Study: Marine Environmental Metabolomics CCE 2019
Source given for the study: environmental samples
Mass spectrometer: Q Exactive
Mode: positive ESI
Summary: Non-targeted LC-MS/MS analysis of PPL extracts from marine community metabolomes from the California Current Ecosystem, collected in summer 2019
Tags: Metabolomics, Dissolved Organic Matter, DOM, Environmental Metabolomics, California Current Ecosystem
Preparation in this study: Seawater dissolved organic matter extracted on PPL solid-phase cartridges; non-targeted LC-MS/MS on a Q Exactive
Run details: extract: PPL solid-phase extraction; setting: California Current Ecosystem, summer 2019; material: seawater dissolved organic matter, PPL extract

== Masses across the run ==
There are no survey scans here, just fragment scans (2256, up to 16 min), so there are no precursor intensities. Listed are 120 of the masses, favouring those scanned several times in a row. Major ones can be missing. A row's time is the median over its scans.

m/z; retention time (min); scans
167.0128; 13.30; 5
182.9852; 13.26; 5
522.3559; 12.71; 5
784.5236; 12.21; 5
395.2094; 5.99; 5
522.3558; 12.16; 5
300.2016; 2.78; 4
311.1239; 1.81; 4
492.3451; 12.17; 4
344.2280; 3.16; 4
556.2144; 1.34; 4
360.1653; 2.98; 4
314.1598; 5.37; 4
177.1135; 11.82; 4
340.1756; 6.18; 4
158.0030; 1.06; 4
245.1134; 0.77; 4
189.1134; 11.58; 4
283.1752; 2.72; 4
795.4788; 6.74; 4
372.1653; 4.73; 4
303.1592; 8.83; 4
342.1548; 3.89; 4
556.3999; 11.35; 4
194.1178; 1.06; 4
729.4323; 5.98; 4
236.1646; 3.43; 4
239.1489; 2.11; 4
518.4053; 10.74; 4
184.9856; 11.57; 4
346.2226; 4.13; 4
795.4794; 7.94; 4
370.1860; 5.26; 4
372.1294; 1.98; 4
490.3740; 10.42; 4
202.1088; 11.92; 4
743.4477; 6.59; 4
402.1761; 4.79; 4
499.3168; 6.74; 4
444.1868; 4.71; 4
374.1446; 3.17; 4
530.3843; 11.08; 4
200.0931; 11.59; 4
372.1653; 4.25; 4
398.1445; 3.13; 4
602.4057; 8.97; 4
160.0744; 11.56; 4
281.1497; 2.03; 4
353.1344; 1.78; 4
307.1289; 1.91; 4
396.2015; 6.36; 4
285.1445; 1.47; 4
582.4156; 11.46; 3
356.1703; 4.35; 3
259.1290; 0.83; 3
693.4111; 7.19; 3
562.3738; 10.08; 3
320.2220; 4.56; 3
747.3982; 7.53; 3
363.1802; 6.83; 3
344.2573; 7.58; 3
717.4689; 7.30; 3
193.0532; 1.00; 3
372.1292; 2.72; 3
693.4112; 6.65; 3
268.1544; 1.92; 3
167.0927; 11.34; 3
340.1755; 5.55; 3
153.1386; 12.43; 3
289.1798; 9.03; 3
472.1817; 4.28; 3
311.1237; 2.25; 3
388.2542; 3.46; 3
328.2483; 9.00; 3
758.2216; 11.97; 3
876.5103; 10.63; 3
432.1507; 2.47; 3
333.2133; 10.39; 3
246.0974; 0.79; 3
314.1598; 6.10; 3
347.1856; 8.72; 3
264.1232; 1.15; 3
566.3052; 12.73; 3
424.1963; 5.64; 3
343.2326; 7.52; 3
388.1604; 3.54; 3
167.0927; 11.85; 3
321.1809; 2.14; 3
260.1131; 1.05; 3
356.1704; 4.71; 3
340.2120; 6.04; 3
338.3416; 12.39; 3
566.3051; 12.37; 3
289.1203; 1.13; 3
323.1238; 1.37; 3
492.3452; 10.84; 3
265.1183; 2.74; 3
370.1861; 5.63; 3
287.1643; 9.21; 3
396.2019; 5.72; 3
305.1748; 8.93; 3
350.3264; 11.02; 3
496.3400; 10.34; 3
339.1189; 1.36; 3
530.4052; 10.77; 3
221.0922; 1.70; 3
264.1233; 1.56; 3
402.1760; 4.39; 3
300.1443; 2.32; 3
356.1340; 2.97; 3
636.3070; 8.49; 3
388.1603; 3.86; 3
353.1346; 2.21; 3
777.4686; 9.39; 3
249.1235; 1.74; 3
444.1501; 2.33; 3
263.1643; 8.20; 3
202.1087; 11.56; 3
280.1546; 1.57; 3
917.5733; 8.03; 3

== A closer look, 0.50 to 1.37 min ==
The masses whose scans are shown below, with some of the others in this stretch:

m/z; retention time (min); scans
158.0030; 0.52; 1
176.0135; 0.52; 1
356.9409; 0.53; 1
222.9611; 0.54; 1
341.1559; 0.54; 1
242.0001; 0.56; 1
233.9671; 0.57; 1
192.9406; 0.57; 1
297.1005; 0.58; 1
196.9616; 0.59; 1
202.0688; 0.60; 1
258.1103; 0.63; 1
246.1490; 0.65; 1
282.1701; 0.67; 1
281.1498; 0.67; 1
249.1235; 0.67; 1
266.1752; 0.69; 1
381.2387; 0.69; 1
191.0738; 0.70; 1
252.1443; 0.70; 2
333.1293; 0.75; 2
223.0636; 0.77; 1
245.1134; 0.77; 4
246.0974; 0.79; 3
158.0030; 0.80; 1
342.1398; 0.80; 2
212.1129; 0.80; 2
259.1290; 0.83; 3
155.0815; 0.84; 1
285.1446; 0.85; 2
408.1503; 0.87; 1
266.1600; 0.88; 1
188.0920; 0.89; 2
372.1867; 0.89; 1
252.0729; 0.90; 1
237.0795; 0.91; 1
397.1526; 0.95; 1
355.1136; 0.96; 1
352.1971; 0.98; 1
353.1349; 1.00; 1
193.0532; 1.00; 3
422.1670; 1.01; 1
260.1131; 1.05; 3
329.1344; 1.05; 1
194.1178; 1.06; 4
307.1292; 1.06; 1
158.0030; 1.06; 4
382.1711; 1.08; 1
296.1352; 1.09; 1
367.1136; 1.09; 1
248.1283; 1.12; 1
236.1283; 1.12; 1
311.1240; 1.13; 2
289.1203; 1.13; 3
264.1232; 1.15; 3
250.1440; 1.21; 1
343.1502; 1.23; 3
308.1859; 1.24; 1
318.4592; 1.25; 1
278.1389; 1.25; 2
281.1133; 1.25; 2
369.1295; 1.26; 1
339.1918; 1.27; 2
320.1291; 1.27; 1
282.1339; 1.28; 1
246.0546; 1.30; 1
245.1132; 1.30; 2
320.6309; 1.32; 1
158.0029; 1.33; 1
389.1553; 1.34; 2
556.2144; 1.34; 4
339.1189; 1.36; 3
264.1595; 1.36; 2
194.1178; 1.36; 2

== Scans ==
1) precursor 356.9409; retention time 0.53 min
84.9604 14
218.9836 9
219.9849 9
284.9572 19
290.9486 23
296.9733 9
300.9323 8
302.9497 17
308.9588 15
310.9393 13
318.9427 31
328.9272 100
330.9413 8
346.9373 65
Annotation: Likely inorganic or metal-containing ion.

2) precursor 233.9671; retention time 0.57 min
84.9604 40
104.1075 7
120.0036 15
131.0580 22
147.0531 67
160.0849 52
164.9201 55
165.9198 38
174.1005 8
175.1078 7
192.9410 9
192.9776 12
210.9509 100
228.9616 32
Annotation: Likely inorganic or metal-containing ion.

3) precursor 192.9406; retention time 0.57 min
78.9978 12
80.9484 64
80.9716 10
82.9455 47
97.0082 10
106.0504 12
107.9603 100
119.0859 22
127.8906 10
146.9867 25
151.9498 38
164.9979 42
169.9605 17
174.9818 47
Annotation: Likely inorganic or metal-containing ion.

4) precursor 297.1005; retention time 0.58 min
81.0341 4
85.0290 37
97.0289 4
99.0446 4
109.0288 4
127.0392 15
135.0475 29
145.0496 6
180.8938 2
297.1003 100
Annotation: Losses from the precursor: C6H10O5 to 135.0475. Low-mass fragments fit 127.0392 C6H7O3+, 99.0446 C5H7O2+, 97.0289 C5H5O2+, 85.0290 C4H5O2+, 81.0341 C5H5O+. Formula candidates: C11H21O7S+ 0.83. If right, neutral C11H20O7S, [M+H]+.

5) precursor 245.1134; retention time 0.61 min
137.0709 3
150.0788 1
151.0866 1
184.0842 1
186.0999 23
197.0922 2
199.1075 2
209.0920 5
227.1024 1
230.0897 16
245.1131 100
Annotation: The ion is C10H17N2O5+. Class: Carboxylic acids and derivatives.

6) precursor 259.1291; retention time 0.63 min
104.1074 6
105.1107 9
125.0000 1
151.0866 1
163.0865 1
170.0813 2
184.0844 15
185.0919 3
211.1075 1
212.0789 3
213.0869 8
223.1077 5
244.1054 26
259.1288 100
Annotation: C11H19N2O5+; most likely C11H18N2O5 as [M+H]+. No structure assigned.
Structure candidates for C11H18N2O5 [M+H]+, most likely first:
aplysiapalythine C, CN=C1CC(O)(CO)CC(NCC(=O)O)=C1OC 29%
COC1=C(NC=C(O)CO)CC(O)(CO)CC1=N (in silico) 6%
not listed 65%

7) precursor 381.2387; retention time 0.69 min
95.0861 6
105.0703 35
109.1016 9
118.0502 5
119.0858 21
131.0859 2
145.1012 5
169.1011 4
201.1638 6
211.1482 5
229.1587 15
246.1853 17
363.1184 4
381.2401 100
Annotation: Tentative composition C20H33N2O5+. Another ion of the same compound would help confirm this.

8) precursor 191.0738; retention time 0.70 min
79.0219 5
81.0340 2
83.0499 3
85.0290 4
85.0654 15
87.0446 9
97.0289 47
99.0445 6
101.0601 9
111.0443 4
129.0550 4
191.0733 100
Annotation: The ion is best explained as C8H15O3S+.

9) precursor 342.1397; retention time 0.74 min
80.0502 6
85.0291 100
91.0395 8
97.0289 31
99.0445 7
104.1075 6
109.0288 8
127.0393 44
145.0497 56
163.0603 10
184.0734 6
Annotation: C12H24NO10+; most likely C12H20O10 as [M+NH4]+. No structure assigned.

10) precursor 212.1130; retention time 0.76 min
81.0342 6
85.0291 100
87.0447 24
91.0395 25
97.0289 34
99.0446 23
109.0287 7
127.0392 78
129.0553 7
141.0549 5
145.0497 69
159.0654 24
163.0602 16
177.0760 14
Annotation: C7H18NO6+; most likely C7H14O6 as [M+NH4]+. No structure assigned.

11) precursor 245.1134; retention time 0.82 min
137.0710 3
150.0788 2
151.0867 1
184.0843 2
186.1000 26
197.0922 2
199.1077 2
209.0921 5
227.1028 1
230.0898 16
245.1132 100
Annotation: The ion is C10H17N2O5+. Class: Carboxylic acids and derivatives.

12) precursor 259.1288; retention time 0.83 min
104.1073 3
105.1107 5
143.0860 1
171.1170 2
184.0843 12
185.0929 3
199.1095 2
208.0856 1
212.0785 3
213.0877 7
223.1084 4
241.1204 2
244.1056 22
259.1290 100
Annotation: C11H19N2O5+; most likely C11H18N2O5 as [M+H]+. No structure assigned.
Structure candidates for C11H18N2O5 [M+H]+, most likely first:
aplysiapalythine C, CN=C1CC(O)(CO)CC(NCC(=O)O)=C1OC 29%
COC1=C(NC=C(O)CO)CC(O)(CO)CC1=N (in silico) 6%
not listed 65%

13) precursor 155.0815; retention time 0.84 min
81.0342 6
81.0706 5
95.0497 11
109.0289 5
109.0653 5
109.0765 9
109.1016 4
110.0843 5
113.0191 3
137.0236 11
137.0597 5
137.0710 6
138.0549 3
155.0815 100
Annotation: Losses from the precursor: NH3 to 138.0549, H2O to 137.0710, CH2O2 to 109.0765. C7H11N2O2+; most likely C7H10N2O2 as [M+H]+. No structure assigned.

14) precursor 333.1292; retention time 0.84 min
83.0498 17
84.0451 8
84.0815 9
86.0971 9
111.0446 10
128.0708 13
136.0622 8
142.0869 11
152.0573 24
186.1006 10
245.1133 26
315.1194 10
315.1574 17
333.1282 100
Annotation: Losses from the precursor: H2O to 315.1194. Low-mass fragments fit 142.0869 C7H12NO2+, 128.0708 C6H10NO2+, 111.0446 C6H7O2+, 84.0815 C5H10N+, 83.0498 C5H7O+. Often a marker: 84.0815 (lysine or pipecolate immonium); isomers are possible.

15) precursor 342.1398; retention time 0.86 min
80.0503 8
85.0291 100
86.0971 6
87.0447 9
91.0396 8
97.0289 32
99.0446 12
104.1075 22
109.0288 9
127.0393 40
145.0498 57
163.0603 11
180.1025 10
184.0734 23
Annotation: The ion is C12H24NO10+.

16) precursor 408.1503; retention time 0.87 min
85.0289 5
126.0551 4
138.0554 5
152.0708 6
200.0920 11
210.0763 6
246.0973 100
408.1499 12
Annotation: C16H26NO11+; most likely C16H25NO11 as [M+H]+. No structure assigned.

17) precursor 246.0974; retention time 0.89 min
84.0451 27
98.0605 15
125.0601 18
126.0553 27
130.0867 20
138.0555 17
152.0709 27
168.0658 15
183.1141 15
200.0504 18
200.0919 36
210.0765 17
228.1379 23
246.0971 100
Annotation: The ion is C10H16NO6+. Class: Carboxylic acids and derivatives.

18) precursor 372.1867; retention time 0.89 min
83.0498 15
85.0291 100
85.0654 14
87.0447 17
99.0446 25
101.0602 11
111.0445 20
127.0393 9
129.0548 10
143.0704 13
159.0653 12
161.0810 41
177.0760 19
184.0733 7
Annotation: C14H30NO10+; most likely C14H26O10 as [M+NH4]+. No structure assigned.

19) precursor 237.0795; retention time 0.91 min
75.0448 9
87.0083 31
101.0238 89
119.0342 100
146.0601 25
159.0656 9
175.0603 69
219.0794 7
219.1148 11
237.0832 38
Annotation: Low-mass fragments fit 159.0656 C7H11O4+, 119.0342 C4H7O4+, 101.0238 C4H5O3+, 87.0083 C3H3O3+, 75.0448 C3H7O2+. Formula candidates: C9H17O5S+ 0.60. If right, neutral C9H16O5S, [M+H]+.

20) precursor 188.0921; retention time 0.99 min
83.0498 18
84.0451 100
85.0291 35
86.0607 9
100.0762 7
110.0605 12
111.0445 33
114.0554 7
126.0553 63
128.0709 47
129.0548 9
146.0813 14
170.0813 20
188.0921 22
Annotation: The ion is C8H14NO4+. Class: Organooxygen compounds.

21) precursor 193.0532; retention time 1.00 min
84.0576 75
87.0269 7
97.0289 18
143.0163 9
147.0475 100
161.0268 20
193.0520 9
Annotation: C7H13O4S+; most likely C7H12O4S as [M+H]+. No structure assigned.

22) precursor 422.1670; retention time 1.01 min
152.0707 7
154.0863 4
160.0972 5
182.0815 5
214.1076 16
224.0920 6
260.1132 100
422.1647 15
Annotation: C17H28NO11+; most likely C17H27NO11 as [M+H]+. No structure assigned.

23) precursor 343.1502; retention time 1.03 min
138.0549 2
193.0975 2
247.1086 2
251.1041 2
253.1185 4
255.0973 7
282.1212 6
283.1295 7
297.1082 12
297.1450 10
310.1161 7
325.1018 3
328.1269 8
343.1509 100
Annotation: C15H23N2O7+; most likely C15H22N2O7 as [M+H]+. No structure assigned. Class: Carboxylic acids and derivatives.

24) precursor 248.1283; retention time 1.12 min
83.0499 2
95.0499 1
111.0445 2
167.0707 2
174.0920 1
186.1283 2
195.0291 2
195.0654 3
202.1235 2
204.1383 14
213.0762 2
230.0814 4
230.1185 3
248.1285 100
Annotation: The ion is C14H18NO3+.

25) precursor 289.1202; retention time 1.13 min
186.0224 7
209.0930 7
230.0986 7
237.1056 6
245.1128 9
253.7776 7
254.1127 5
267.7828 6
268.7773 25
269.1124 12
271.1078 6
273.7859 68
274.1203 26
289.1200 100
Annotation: Not annotated.

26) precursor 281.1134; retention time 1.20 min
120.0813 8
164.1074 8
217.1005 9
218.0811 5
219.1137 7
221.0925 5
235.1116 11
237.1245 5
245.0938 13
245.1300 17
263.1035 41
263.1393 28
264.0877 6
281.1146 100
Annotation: Losses from the precursor: NH3 to 264.0877, H2O to 263.1035, 2 H2O to 245.0938, C2H4O2 to 221.0925. C13H17N2O5+; most likely C13H16N2O5 as [M+H]+. No structure assigned.

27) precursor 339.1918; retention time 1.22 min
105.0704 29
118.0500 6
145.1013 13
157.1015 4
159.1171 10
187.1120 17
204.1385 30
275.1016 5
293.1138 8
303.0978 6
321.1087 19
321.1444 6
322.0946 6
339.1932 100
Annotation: Low-mass fragments fit 159.1171 C12H15+, 157.1015 C12H13+, 118.0500 C4H8NO3+, 105.0704 C8H9+.

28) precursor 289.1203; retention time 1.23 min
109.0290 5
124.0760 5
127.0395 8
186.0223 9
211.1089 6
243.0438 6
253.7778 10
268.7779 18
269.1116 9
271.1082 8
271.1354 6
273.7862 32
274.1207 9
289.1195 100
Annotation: Low-mass fragments fit 127.0395 C6H7O3+, 124.0760 C7H10NO+, 109.0290 C6H5O2+.

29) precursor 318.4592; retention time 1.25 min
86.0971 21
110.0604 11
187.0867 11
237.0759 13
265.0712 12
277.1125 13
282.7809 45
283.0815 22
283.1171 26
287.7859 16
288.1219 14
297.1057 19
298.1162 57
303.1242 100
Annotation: Low-mass fragments fit 110.0604 C6H8NO+, 86.0971 C5H12N+. Often a marker: 86.0971 (leucine or isoleucine immonium); isomers are possible.

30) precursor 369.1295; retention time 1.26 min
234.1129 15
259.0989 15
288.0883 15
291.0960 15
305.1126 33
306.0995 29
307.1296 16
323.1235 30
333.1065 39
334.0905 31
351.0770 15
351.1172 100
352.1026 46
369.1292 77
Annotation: The ion is C16H21N2O8+. A better scan would help confirm this.

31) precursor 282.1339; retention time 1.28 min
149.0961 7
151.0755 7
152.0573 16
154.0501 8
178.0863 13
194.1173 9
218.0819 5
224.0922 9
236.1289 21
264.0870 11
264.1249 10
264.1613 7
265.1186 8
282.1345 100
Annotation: Losses from the precursor: H2O to 264.1249, CH2O2 to 236.1289. C14H20NO5+; most likely C14H19NO5 as [M+H]+. No structure assigned.

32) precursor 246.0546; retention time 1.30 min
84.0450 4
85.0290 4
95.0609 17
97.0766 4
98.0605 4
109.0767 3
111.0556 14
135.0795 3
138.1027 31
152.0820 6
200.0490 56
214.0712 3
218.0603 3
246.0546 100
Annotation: Tentative composition C8H12N3O4S+.

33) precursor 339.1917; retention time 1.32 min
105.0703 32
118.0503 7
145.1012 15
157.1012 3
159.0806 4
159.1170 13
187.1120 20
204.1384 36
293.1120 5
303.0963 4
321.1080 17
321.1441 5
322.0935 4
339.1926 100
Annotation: Ion C17H27N2O5+; neutral C17H26N2O5, RDBE 6; structure open.

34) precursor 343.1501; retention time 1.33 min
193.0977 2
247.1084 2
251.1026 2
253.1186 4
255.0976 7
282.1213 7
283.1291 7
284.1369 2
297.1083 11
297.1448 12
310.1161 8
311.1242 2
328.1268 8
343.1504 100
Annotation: C15H23N2O7+; most likely C15H22N2O7 as [M+H]+. No structure assigned.

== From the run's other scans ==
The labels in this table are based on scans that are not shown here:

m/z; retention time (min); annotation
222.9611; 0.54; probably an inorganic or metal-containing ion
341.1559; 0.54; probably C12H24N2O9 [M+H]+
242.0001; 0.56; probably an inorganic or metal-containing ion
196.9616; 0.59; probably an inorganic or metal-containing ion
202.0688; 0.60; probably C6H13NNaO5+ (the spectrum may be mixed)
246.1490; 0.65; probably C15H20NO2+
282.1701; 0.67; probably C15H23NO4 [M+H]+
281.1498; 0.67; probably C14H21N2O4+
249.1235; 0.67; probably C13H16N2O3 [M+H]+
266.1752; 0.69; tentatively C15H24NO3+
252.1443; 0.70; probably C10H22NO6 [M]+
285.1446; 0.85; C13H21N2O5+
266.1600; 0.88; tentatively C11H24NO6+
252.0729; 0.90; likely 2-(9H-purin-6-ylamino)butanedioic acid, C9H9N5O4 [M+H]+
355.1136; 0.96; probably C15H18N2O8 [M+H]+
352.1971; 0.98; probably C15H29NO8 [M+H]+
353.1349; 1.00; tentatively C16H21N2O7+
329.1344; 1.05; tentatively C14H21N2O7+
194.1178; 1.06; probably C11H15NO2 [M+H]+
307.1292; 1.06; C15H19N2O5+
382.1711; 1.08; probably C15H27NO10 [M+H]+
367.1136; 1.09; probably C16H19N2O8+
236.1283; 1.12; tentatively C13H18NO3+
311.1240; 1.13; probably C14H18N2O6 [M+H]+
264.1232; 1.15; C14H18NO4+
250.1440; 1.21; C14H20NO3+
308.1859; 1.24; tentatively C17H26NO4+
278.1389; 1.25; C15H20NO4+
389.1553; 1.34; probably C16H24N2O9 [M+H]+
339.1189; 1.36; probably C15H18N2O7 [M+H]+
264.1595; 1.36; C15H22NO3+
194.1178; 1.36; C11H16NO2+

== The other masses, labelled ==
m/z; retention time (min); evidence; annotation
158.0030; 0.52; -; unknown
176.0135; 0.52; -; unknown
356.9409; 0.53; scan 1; probably an inorganic or metal-containing ion
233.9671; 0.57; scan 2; probably an inorganic or metal-containing ion
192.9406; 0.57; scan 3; probably an inorganic or metal-containing ion
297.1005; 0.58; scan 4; unknown
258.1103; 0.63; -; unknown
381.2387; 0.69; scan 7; tentatively C20H33N2O5+
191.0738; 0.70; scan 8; C8H15O3S+
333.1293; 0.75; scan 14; unknown
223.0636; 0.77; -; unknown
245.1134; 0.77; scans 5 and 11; C10H17N2O5+
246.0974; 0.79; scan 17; C10H16NO6+
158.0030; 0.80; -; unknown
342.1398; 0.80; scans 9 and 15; probably C12H20O10 [M+NH4]+
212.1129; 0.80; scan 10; probably C7H14O6 [M+NH4]+
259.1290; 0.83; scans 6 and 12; probably C11H18N2O5 [M+H]+
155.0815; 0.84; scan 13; probably C7H10N2O2 [M+H]+
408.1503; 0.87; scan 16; probably C16H25NO11 [M+H]+
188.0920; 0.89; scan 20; C8H14NO4+
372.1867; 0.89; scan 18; probably C14H26O10 [M+NH4]+
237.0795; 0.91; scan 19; unknown
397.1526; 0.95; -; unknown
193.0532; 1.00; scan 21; probably C7H12O4S [M+H]+
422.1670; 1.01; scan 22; probably C17H27NO11 [M+H]+
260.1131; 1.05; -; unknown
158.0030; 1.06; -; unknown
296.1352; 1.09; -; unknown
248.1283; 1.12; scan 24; C14H18NO3+
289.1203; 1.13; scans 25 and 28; unknown
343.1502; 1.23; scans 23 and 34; probably C15H22N2O7 [M+H]+
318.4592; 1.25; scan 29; unknown
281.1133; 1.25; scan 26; probably C13H16N2O5 [M+H]+
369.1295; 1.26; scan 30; probably C16H21N2O8+
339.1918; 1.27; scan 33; C17H27N2O5+
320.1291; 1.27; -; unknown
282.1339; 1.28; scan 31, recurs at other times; probably C14H19NO5 [M+H]+ (perhaps background, or a peak's tail)
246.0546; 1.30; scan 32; tentatively C8H12N3O4S+
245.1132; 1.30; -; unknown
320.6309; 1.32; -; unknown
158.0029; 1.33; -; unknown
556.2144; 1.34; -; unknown